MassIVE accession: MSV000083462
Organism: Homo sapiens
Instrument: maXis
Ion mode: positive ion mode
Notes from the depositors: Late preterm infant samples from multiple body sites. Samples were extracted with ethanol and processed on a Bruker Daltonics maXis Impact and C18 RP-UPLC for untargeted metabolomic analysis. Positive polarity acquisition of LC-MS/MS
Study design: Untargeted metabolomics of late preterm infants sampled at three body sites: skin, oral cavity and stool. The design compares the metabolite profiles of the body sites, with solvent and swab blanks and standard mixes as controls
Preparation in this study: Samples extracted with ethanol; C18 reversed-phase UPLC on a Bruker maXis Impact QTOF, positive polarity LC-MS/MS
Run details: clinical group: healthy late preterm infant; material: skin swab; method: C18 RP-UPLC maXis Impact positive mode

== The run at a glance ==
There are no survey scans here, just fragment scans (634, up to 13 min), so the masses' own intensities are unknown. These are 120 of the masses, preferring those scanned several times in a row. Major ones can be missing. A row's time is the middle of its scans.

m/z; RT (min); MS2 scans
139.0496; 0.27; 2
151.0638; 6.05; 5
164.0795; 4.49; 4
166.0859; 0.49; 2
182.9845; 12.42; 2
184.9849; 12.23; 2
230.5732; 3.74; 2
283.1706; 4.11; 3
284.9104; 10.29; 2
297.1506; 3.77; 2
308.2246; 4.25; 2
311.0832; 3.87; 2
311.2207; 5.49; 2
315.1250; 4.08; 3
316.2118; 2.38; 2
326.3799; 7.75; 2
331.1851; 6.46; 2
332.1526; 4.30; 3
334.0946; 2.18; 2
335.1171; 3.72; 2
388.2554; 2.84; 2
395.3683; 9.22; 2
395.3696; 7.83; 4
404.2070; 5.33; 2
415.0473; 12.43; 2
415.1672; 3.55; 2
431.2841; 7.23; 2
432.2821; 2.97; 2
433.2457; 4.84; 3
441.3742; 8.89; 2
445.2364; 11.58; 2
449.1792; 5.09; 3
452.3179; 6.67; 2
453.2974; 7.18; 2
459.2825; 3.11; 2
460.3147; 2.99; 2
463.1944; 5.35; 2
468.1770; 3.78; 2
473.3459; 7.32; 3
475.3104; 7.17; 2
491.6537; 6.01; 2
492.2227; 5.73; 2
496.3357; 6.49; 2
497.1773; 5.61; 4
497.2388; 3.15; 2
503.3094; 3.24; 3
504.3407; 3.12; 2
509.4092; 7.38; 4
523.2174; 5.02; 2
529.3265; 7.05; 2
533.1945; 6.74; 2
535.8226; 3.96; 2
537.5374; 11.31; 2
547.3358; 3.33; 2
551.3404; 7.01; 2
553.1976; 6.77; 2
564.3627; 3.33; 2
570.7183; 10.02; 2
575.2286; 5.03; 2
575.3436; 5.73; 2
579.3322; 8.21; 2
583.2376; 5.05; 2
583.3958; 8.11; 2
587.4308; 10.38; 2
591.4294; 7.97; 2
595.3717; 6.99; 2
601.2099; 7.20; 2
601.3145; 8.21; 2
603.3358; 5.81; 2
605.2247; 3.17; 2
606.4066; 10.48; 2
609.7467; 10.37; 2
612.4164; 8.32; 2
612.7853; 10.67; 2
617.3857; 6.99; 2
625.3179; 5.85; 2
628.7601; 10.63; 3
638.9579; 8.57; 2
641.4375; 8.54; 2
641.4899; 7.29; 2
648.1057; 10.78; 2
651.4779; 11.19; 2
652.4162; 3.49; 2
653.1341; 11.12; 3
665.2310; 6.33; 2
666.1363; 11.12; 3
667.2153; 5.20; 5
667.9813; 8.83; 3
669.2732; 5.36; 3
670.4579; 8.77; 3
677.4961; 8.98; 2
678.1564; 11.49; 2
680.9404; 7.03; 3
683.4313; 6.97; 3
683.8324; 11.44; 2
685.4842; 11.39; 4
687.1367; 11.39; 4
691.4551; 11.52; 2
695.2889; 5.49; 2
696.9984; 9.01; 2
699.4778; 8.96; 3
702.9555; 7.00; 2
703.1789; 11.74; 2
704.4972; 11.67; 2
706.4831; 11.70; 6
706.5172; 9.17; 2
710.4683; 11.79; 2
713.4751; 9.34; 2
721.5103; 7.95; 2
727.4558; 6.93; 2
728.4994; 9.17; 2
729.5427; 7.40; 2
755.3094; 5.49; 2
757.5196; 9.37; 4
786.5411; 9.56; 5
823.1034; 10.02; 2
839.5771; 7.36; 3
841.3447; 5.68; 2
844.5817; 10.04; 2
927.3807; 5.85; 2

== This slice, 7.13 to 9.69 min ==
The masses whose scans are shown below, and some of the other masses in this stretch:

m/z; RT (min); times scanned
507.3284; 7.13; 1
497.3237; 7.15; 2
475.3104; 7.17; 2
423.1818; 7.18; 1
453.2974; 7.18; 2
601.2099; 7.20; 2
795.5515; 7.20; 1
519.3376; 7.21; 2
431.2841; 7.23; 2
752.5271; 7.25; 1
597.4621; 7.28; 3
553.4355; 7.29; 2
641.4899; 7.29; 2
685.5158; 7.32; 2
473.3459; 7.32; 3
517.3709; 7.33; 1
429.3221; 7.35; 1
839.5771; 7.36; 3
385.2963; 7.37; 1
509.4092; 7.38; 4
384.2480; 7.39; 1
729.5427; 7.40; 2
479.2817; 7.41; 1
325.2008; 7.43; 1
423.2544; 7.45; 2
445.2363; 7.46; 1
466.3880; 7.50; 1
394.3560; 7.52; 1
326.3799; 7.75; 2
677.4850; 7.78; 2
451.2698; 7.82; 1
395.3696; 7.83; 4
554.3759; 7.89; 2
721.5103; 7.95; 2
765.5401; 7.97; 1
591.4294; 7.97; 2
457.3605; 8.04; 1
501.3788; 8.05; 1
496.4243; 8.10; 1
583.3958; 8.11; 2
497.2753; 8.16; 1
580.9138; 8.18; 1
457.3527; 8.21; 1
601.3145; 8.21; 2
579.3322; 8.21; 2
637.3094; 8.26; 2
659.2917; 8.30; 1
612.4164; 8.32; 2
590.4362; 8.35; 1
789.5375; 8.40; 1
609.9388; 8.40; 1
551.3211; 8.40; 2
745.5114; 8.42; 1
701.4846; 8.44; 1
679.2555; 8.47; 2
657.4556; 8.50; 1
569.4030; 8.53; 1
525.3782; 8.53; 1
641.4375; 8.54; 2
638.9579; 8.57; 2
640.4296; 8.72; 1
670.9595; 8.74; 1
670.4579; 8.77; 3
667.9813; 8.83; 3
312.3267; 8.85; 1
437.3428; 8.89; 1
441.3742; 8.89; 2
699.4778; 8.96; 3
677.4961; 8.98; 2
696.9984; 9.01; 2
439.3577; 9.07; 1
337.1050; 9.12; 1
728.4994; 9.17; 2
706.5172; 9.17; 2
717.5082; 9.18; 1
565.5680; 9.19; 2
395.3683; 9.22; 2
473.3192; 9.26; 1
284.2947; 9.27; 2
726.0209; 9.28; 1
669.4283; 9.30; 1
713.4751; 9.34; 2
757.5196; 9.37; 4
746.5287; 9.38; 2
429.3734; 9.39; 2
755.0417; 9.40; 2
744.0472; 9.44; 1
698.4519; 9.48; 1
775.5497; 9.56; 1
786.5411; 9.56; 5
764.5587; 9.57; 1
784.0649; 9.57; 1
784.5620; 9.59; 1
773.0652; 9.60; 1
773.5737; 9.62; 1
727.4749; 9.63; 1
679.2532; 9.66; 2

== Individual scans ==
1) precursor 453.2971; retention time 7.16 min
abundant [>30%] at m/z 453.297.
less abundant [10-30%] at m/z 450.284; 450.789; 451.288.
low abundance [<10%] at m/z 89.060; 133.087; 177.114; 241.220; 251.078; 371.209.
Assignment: Tentative composition C27H42NaO4+. Another ion of the same compound would help confirm this.

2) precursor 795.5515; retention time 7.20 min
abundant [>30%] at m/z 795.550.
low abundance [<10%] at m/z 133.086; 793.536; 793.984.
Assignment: Tentative composition C39H80NaO14+. Another ion of the same compound would help confirm this.

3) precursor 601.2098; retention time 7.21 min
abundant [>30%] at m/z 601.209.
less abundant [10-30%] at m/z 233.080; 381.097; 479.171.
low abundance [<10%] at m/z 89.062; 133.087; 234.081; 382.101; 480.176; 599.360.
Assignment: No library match. Candidate ion formulas, none certain: C22H37N2O17+, score 0.09.

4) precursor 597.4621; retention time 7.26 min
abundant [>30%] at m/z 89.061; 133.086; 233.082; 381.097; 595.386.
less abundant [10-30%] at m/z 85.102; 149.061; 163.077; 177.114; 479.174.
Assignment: Tentative composition C31H65O10+. This scan alone may not settle the call.

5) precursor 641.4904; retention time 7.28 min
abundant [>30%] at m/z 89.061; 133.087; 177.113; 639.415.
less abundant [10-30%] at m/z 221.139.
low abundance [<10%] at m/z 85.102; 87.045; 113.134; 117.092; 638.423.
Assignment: Likely formula C33H68O11 ([M+H]+, ion C33H69O11+). Estimated probability 0.79. Likely class: Organooxygen compounds. This scan alone may not settle the call.
Possible structures for C33H68O11 [M+H]+ (probability):
  C13-Alcohol-10-ethoxylate, CCCCCCCCCCCCCOCCOCCOCCOCCOCCOCCOCCOCCOCCOCCO (0.24)
  other (0.76)
Peaks:
  85.102 C6H13+
  87.045 C4H7O2+
  89.061 C4H9O2+
  113.134 C8H17+
  117.092 C6H13O2+
  133.087 C6H13O3+
  177.113 C8H17O4+
  221.139 C10H21O5+

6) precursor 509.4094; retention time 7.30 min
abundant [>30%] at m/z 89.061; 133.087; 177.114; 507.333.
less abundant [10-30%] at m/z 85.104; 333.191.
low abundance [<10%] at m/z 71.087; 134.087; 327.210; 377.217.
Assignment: Tentative composition C27H57O8+. Estimated probability 0.52.
Possible structures for C27H56O8 [M+H]+ (probability):
  CCCCCCCCCCCCCOCCOCCOCCOCCOCCOCCOCCO (0.21)
  CC(C)CCCCCCCCCCOCCOCCOCCOCCOCCOCCOCCO (0.04)
  other (0.75)
Peaks:
  71.087 C5H11+

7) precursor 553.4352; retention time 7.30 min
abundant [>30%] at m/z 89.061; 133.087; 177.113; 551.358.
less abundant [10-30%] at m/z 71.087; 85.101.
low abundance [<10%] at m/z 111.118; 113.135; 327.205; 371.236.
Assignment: Likely formula C29H60O9 ([M+H]+, ion C29H61O9+). Estimated probability 0.88. Likely class: Organooxygen compounds. This scan alone may not settle the call.
Possible structures for C29H60O9 [M+H]+ (probability):
  CCCCCCCCCCCCCOCCOCCOCCOCCOCCOCCOCCOCCO (0.19)
  other (0.81)
Peaks:
  71.087 C5H11+
  85.101 C6H13+
  89.061 C4H9O2+
  111.118 C8H15+
  133.087 C6H13O3+
  177.113 C8H17O4+
  327.205 C14H31O8+

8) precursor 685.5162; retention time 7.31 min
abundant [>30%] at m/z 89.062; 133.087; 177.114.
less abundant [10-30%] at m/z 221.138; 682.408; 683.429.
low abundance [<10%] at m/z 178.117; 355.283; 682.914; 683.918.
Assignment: Likely formula C35H72O12 ([M+H]+, ion C35H73O12+). Estimated probability 0.88. Likely class: Organooxygen compounds.
Possible structures for C35H72O12 [M+H]+ (probability):
  CCCCCCCCCCCCCOCCOCCOCCOCCOCCOCCOCCOCCOCCOCCOCCO (0.42)
  CC(C)CCCCCCCCCCOCCOCCOCCOCCOCCOCCOCCOCCOCCOCCOCCO (0.05)
  other (0.53)
Peaks:
  133.087 C6H13O3+
  177.114 C8H17O4+
  221.138 C10H21O5+
  355.283 C21H39O4+

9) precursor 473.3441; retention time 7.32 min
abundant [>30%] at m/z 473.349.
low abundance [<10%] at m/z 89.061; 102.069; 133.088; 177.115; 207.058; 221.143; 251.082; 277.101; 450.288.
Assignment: Tentative composition C24H50NaO7+. This scan alone may not settle the call.

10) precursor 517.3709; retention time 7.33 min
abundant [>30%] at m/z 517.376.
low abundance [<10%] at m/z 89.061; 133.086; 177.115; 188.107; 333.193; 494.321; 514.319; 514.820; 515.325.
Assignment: Tentatively Dodecylheptaglycol, CCCCCCCCCCCCOCCOCCOCCOCCOCCOCCOCCO or a related isomer (C26H54O8, [M+Na]+). Estimated probability 0.51. Likely class: Organooxygen compounds. Another ion of the same compound would help confirm this.
Peaks:
  89.061 C4H9O2+
  133.086 C6H13O3+
  333.193 C14H30NaO7+
  517.376 C26H54NaO8+ (precursor)

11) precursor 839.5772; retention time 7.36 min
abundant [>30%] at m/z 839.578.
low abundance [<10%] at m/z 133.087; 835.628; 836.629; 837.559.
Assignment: Tentative composition C41H84NaO15+. This scan alone may not settle the call.

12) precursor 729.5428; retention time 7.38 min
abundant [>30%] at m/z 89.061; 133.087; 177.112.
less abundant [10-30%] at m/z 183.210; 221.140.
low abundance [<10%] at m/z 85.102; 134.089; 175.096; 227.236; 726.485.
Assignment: Tentative composition C37H77O13+. Another ion of the same compound would help confirm this. Estimated probability 0.73.
Peaks:
  85.102 C6H13+
  89.061 C4H9O2+
  133.087 C6H13O3+
  175.096 C8H15O4+
  177.112 C8H17O4+
  183.210 C13H27+
  221.140 C10H21O5+
  227.236 C15H31O+

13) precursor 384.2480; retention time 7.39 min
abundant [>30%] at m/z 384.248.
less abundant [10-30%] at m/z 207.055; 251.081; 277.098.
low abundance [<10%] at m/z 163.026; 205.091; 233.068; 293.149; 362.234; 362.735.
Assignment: Reads as calcium adduct ion (CaC16H39N3O3Na+). Estimated probability 0.54.

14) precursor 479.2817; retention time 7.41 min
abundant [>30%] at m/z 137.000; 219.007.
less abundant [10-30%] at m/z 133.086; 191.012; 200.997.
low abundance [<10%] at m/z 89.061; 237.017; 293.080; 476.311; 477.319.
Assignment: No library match. Candidate ion formulas, none certain: C23H44O8P+, score 0.11. By mass alone: 89.061 C4H9O2+.

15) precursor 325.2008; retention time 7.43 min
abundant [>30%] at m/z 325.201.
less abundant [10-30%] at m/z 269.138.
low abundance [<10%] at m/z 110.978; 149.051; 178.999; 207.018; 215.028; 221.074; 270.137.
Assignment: Composition C16H30NaO5+; not identified further. Another ion of the same compound would help confirm this.

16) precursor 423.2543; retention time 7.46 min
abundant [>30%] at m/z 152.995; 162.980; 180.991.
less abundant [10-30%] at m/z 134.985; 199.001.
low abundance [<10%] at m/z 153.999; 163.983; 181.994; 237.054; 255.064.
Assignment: [M+H]+ of C20H39O7P; best candidate, uncertain: dibutyl 2-dibutoxyphosphorylbutanedioate, CCCCOC(=O)CC(C(=O)OCCCC)P(=O)(OCCCC)OCCCC. This scan alone may not settle the call. Estimated probability 0.54.
Possible structures for C20H39O7P [M+H]+ (probability):
  dibutyl 2-dibutoxyphosphorylbutanedioate, CCCCOC(=O)CC(C(=O)OCCCC)P(=O)(OCCCC)OCCCC (0.54)
  other (0.46)
Peaks:
  134.985 C3H4O4P+
  152.995 C3H6O5P+
  162.980 C4H4O5P+
  180.991 C4H6O6P+
  237.054 C8H14O6P+

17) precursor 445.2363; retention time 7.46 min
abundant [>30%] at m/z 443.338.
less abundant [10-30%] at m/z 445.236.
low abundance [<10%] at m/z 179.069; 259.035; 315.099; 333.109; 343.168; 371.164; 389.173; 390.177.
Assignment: Elutes with scan 16, and the two masses fit one molecule, C20H39O7P, as [M+H]+ there and [M+Na]+ here. That would make the ion C20H39NaO7P+.

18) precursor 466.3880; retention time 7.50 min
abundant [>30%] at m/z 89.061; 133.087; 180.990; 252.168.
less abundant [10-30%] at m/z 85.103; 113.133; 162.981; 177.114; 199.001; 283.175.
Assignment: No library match. No confident formula. By mass alone: 113.133 C8H17+, 89.061 C4H9O2+, 85.103 C6H13+.

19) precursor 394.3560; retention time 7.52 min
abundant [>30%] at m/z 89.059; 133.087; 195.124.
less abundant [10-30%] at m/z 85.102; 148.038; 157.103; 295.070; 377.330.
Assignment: Tentatively 2-[2-[2-(2-tridecoxyethoxy)ethoxy]ethoxy]ethanol, CCCCCCCCCCCCCOCCOCCOCCOCCO or a related isomer (C21H44O5, [M+NH4]+). Estimated probability 0.60. Likely class: Organooxygen compounds.
Peaks:
  85.102 C6H13+
  195.124 C8H19O5+
  377.330 C21H45O5+ (loss of NH3)

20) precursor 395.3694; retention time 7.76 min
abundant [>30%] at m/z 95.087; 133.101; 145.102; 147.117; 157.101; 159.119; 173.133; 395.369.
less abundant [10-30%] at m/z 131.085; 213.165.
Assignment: Likely formula C29H50O2 ([M+H-2H2O]+, ion C29H47+). Estimated probability 0.89. Likely class: Steroids and steroid derivatives.
Peaks:
  95.087 C7H11+
  131.085 C10H11+
  133.101 C10H13+
  145.102 C11H13+
  147.117 C11H15+
  157.101 C12H13+
  159.119 C12H15+
  173.133 C13H17+
  213.165 C16H21+
  395.369 C29H47+ (precursor)

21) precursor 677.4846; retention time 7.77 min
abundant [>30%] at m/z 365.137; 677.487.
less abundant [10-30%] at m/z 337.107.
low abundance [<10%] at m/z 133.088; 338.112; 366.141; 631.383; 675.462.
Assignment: Tentative composition C34H70NaO11+. Another ion of the same compound would help confirm this.

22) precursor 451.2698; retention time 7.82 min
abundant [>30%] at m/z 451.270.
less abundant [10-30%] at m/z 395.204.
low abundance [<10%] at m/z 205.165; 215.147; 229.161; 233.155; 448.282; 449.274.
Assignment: Tentative composition C23H40NaO7+. Another ion of the same compound would help confirm this. Estimated probability 0.65.
Peaks:
  229.161 C16H21O+
  233.155 C15H21O2+
  395.204 C19H32NaO7+ (loss of C4H8)
  451.270 C23H40NaO7+ (precursor)

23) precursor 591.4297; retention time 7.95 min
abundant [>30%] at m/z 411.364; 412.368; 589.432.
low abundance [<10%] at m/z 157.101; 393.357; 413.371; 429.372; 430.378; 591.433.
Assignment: Likely formula C35H58O7 ([M+H]+, ion C35H59O7+). This scan alone may not settle the call. Estimated probability 0.88.
Possible structures for C35H58O7 [M+H]+ (probability):
  CCC(CCC(C)C1CCC2C3C(=O)C=C4CC(OC5OC(CO)C(O)C(O)C5O)CCC4(C)C3CCC12C)C(C)C (0.43)
  other (0.57)
Peaks:
  411.364 C29H47O+
  591.433 C35H59O7+ (precursor)

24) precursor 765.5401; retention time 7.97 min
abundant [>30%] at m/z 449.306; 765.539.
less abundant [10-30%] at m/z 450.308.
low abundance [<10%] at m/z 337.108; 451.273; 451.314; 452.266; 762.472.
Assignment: Tentative composition C42H79NaO8P+. Another ion of the same compound would help confirm this. Estimated probability 0.78.

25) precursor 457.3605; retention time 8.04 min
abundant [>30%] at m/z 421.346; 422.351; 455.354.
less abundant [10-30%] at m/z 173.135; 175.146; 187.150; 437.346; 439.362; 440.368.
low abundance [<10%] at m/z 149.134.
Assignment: Tentative composition C30H47O3+. The selected precursor is its M+2 isotope peak.

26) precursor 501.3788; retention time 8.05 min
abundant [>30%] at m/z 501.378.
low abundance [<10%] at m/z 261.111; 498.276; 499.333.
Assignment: Tentative composition C26H54NaO7+. Another ion of the same compound would help confirm this.

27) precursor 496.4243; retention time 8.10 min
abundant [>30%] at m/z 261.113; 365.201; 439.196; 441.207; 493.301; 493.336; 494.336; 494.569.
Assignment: Tentative composition C26H58NO7+. This scan alone may not settle the call. Much of the strong signal is not assigned to this ion.

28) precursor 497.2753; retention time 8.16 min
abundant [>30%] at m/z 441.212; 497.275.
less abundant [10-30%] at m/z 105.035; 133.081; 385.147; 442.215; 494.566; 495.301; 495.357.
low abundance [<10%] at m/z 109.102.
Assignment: Composition C28H43NaO4P+; not identified further. Another ion of the same compound would help confirm this.

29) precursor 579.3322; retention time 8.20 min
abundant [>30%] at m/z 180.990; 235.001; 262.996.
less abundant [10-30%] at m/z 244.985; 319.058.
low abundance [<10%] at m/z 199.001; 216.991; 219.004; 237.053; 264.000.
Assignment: Likely formula C28H51O10P ([M+H]+, ion C28H52O10P+). This scan alone may not settle the call. Estimated probability 0.77.
Possible structures for C28H51O10P [M+H]+ (probability):
  CCCCOC(=O)CC(C(=O)OCCCC)P(=O)(OCCCC)C(CC(=O)OCCCC)C(=O)OCCCC (in silico) (0.13)
  other (0.87)
Peaks:
  180.990 C4H6O6P+
  199.001 C4H8O7P+
  216.991 C7H6O6P+
  219.004 C7H8O6P+
  244.985 C8H6O7P+

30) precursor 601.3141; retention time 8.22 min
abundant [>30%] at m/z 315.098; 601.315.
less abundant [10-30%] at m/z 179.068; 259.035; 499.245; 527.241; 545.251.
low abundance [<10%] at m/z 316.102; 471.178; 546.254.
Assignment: Appears at about the same time as scan 29, and the two masses fit one molecule, C28H51O10P, as [M+H]+ there and [M+Na]+ here. So this ion is probably C28H51NaO10P+.
Peaks:
  179.068 C8H12NaO3+
  471.178 C20H33NaO9P+
  527.241 C24H41NaO9P+ (loss of C4H10O)
  545.251 C24H43NaO10P+ (loss of C4H8)
  601.315 C28H51NaO10P+ (precursor)

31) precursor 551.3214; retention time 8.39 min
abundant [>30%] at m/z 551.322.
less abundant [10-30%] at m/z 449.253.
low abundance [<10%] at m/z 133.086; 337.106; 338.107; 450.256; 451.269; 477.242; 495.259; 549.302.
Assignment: Tentative composition C28H48NaO9+. Another ion of the same compound would help confirm this. Estimated probability 0.63.
Peaks:
  133.086 C6H13O3+
  477.242 C24H38NaO8+ (loss of C4H10O)
  495.259 C24H40NaO9+ (loss of C4H8)
  551.322 C28H48NaO9+ (precursor)

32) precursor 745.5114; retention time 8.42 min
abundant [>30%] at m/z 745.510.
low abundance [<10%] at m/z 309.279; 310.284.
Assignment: Likely formula C38H74O12 ([M+Na]+, ion C38H74NaO12+). Another ion of the same compound would help confirm this. Estimated probability 0.81.

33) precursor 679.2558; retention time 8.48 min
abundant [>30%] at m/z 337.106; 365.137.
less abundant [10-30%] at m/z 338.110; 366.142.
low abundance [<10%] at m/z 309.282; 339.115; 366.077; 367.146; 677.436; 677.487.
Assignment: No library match. Candidate ion formulas, none certain: C33H43O15+, score 0.16.

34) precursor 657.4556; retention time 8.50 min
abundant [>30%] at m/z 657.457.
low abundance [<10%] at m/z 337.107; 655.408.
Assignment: Composition C34H66NaO10+; not identified further. Another ion of the same compound would help confirm this.

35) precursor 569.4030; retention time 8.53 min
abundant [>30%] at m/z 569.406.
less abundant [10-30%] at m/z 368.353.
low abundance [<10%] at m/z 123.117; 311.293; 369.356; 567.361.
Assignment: Composition C30H58NaO8+; not identified further. Another ion of the same compound would help confirm this.

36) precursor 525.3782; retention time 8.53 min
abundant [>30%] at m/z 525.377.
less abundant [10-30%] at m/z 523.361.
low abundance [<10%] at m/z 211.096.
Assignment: Tentative composition C28H54NaO7+. This scan alone may not settle the call.

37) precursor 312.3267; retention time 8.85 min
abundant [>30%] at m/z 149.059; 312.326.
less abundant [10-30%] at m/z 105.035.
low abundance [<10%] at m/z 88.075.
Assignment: Composition C20H42NO+; not identified further. This scan alone may not settle the call.

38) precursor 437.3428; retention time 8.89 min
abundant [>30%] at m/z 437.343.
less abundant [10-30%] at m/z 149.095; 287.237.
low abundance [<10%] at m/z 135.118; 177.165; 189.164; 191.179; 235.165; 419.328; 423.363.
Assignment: Composition C30H45O2+; not identified further. Estimated probability 0.98. Likely class: Prenol lipids. This scan alone may not settle the call.
Possible structures for C30H44O2 [M+H]+ (probability):
  CC1CCC2(C)CCC3(C)C(=CC(=O)C4C5(C)C=CC(=O)C(C)(C)C5CCC43C)C2C1C (in silico) (0.05)
  CC1(C)CCC2(C)CCC3(C)C(=CC(=O)C4C5(C)C=CC(=O)C(C)(C)C5CCC43C)C2C1 (in silico) (0.05)
  other (0.90)
Peaks:
  135.118 C10H15+
  149.095 C10H13O+
  177.165 C13H21+
  189.164 C14H21+
  191.179 C14H23+
  287.237 C20H31O+
  419.328 C30H43O+ (loss of H2O)
  437.343 C30H45O2+ (precursor)

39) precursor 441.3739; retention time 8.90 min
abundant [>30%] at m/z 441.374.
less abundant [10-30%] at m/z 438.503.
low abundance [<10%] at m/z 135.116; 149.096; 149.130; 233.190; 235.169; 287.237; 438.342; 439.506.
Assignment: [M+H]+ of C30H48O2; best candidate, uncertain: 11-oxo-alpha-amyrin, CC1CCC2(C)CCC3(C)C(=CC(=O)C4C5(C)CCC(O)C(C)(C)C5CCC43C)C2C1C. Estimated probability 0.70. Likely class: Prenol lipids.
Possible structures for C30H48O2 [M+H]+ (probability):
  11-oxo-alpha-amyrin, CC1CCC2(C)CCC3(C)C(=CC(=O)C4C5(C)CCC(O)C(C)(C)C5CCC43C)C2C1C (0.70)
  11-oxo-beta-amyrin, CC1(C)CCC2(C)CCC3(C)C(=CC(=O)C4C5(C)CCC(O)C(C)(C)C5CCC43C)C2C1 (0.16)
  other (0.14)
Peaks:
  135.116 C10H15+
  149.096 C10H13O+
  233.190 C16H25O+
  235.169 C15H23O2+
  287.237 C20H31O+
  441.374 C30H49O2+ (precursor)

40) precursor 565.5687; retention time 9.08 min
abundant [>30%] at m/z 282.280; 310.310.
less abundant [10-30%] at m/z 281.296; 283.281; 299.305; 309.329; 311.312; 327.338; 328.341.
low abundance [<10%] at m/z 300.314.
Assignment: Likely N-[2-(hexadecanoylamino)ethyl]octadecanamide, CCCCCCCCCCCCCCCCCC(=O)NCCNC(=O)CCCCCCCCCCCCCCC or a close isomer (C36H72N2O2, [M+H]+). Estimated probability 0.73. Likely class: Fatty Acyls.
Peaks:
  281.296 C18H37N2+
  282.280 C18H36NO+
  299.305 C18H39N2O+
  309.329 C20H41N2+
  310.310 C20H40NO+
  327.338 C20H43N2O+

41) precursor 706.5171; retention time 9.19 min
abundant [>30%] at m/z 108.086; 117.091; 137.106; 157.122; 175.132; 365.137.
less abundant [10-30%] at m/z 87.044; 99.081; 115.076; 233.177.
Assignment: Tentative composition C41H73NO6P+. Another ion of the same compound would help confirm this.

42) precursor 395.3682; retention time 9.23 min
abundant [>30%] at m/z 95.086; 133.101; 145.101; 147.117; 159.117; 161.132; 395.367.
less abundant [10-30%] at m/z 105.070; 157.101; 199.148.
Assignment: Likely formula C29H50O2 ([M+H-2H2O]+, ion C29H47+). Estimated probability 0.90. Likely class: Steroids and steroid derivatives.
Peaks:
  95.086 C7H11+
  105.070 C8H9+
  133.101 C10H13+
  145.101 C11H13+
  147.117 C11H15+
  157.101 C12H13+
  159.117 C12H15+
  161.132 C12H17+
  199.148 C15H19+
  395.367 C29H47+ (precursor)

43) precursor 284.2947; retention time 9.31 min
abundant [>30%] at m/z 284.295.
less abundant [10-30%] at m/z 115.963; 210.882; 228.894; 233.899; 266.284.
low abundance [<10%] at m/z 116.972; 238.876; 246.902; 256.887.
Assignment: Composition C18H38NO+; not identified further. Possibly formed in the source.

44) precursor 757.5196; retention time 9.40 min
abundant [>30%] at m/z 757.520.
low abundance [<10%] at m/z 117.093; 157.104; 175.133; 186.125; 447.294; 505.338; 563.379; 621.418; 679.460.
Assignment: Tentative composition C42H75N2NaO6P+. Another ion of the same compound would help confirm this. Estimated probability 0.81.
Peaks:
  117.093 C6H13O2+
  175.133 C9H19O3+
  186.125 C11H17NNa+
  757.520 C42H75N2NaO6P+ (precursor)

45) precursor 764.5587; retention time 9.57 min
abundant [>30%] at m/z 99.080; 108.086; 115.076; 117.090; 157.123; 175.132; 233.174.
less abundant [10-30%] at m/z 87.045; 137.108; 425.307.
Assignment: Tentative composition C44H79NO7P+. This scan alone may not settle the call. Estimated probability 0.71.
Peaks:
  87.045 C4H7O2+
  99.080 C6H11O+
  115.076 C6H11O2+
  117.090 C6H13O2+
  157.123 C9H17O2+
  175.132 C9H19O3+
  233.174 C12H25O4+

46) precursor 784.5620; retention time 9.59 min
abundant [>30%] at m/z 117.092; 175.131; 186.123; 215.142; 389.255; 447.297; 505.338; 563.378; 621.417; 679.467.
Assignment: Tentative composition C44H83NO6PS+. This scan alone may not settle the call.

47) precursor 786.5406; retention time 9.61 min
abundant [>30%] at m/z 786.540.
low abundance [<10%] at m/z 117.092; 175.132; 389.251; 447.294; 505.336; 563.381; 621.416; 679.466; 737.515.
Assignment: Tentative composition C44H78NNaO7P+. Another ion of the same compound would help confirm this. Estimated probability 0.78.
Peaks:
  117.092 C6H13O2+
  175.132 C9H19O3+
  786.540 C44H78NNaO7P+ (precursor)

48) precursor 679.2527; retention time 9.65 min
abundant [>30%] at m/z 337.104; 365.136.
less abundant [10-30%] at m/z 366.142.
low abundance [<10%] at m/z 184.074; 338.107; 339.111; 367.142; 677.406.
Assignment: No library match. Candidate ion formulas, none certain: C40H39O10+, score 0.12.

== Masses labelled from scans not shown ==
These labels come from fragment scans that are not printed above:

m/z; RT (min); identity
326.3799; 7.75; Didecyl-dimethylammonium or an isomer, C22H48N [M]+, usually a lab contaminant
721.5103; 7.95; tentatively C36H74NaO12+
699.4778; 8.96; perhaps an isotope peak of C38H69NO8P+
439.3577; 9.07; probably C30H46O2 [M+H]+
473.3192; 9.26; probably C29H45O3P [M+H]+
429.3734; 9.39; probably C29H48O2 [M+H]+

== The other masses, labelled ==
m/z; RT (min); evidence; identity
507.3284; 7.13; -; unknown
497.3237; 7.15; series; likely an ethoxylated polymer, in a series 44.026 Da apart in neutral mass
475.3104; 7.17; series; likely an ethoxylated polymer, in a series 44.026 Da apart in neutral mass
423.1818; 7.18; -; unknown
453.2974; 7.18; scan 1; tentatively C27H42NaO4+, in a PEG-type series, so probably a contaminant
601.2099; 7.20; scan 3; unknown
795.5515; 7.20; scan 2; tentatively C39H80NaO14+
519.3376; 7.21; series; likely an ethoxylated polymer, in a series 44.026 Da apart in neutral mass
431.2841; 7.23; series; likely an ethoxylated polymer, in a series 44.026 Da apart in neutral mass
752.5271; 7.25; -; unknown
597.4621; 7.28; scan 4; tentatively C31H65O10+
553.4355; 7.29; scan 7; probably C29H60O9 [M+H]+
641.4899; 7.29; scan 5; probably C33H68O11 [M+H]+
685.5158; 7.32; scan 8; probably C35H72O12 [M+H]+
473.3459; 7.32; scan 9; tentatively C24H50NaO7+
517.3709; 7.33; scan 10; tentatively Dodecylheptaglycol or an isomer, C26H54O8 [M+Na]+, usually a lab contaminant
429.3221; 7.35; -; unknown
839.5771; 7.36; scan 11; tentatively C41H84NaO15+
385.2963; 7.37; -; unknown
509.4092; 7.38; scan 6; tentatively C27H57O8+
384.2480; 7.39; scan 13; probably a calcium adduct ion
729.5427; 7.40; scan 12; tentatively C37H77O13+
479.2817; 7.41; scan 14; unknown
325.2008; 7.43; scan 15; probably C16H30NaO5+
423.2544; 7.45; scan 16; tentatively dibutyl 2-dibutoxyphosphorylbutanedioate, C20H39O7P [M+H]+, usually a lab contaminant
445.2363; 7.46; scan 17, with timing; probably [M+Na]+ of the molecule that gives 423.2544 (tentatively dibutyl 2-dibutoxyphosphorylbutanedioate), usually a lab contaminant
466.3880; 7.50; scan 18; unknown
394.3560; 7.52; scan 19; tentatively 2-[2-[2-(2-tridecoxyethoxy)ethoxy]ethoxy]ethanol or an isomer, C21H44O5 [M+NH4]+, usually a lab contaminant
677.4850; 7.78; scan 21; tentatively C34H70NaO11+
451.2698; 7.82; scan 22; tentatively C23H40NaO7+
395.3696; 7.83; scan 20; probably C29H50O2 [M+H-2H2O]+
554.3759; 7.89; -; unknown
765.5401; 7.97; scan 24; tentatively C42H79NaO8P+
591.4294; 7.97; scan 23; probably C35H58O7 [M+H]+
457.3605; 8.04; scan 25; perhaps an isotope peak of C30H47O3+
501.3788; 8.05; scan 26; tentatively C26H54NaO7+
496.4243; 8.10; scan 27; tentatively C26H58NO7+ (the spectrum may be mixed)
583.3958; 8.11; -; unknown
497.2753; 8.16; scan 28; probably C28H43NaO4P+
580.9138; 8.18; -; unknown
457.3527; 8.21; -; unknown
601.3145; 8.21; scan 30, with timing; probably [M+Na]+ of the molecule that gives 579.3322 (C28H51O10P)
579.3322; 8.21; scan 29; probably C28H51O10P [M+H]+
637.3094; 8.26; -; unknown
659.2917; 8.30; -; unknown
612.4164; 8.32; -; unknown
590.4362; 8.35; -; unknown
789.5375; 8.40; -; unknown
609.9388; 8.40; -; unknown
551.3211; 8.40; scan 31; tentatively C28H48NaO9+
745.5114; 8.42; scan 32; probably C38H74O12 [M+Na]+
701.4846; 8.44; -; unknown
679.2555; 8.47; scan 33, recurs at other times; unknown (perhaps background, or a peak's tail)
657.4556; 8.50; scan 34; probably C34H66NaO10+
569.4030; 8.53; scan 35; probably C30H58NaO8+
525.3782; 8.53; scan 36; tentatively C28H54NaO7+
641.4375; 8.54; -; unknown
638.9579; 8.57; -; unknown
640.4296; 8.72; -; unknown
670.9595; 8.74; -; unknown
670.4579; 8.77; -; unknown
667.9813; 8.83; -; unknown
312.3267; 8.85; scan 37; probably C20H42NO+
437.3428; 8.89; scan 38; probably C30H45O2+
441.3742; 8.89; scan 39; tentatively 11-oxo-alpha-amyrin, C30H48O2 [M+H]+
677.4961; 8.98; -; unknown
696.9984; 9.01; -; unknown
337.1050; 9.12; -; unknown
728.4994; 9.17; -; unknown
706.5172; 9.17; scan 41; tentatively C41H73NO6P+
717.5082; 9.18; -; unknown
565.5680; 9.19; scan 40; likely N-[2-(hexadecanoylamino)ethyl]octadecanamide or an isomer, C36H72N2O2 [M+H]+, usually a lab contaminant
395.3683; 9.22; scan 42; probably C29H50O2 [M+H-2H2O]+
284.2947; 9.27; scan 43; probably C18H38NO+
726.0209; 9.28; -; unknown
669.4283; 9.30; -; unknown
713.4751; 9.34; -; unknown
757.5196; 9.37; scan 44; tentatively C42H75N2NaO6P+
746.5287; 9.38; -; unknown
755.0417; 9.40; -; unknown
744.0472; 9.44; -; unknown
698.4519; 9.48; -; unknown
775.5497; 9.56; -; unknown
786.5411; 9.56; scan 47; tentatively C44H78NNaO7P+
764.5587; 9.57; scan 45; tentatively C44H79NO7P+
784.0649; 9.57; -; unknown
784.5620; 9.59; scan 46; tentatively C44H83NO6PS+
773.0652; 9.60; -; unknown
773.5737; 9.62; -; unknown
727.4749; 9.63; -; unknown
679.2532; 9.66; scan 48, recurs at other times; unknown (perhaps background, or a peak's tail)

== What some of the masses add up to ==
- At 7.45 min, 2 masses probably come from one molecule, tentatively dibutyl 2-dibutoxyphosphorylbutanedioate (C20H39O7P), usually a lab contaminant: 423.2544 [M+H]+ and 445.2363 [M+Na]+.
- At 8.21 min, 2 masses probably come from one molecule, C28H51O10P: 579.3322 [M+H]+ and 601.3145 [M+Na]+.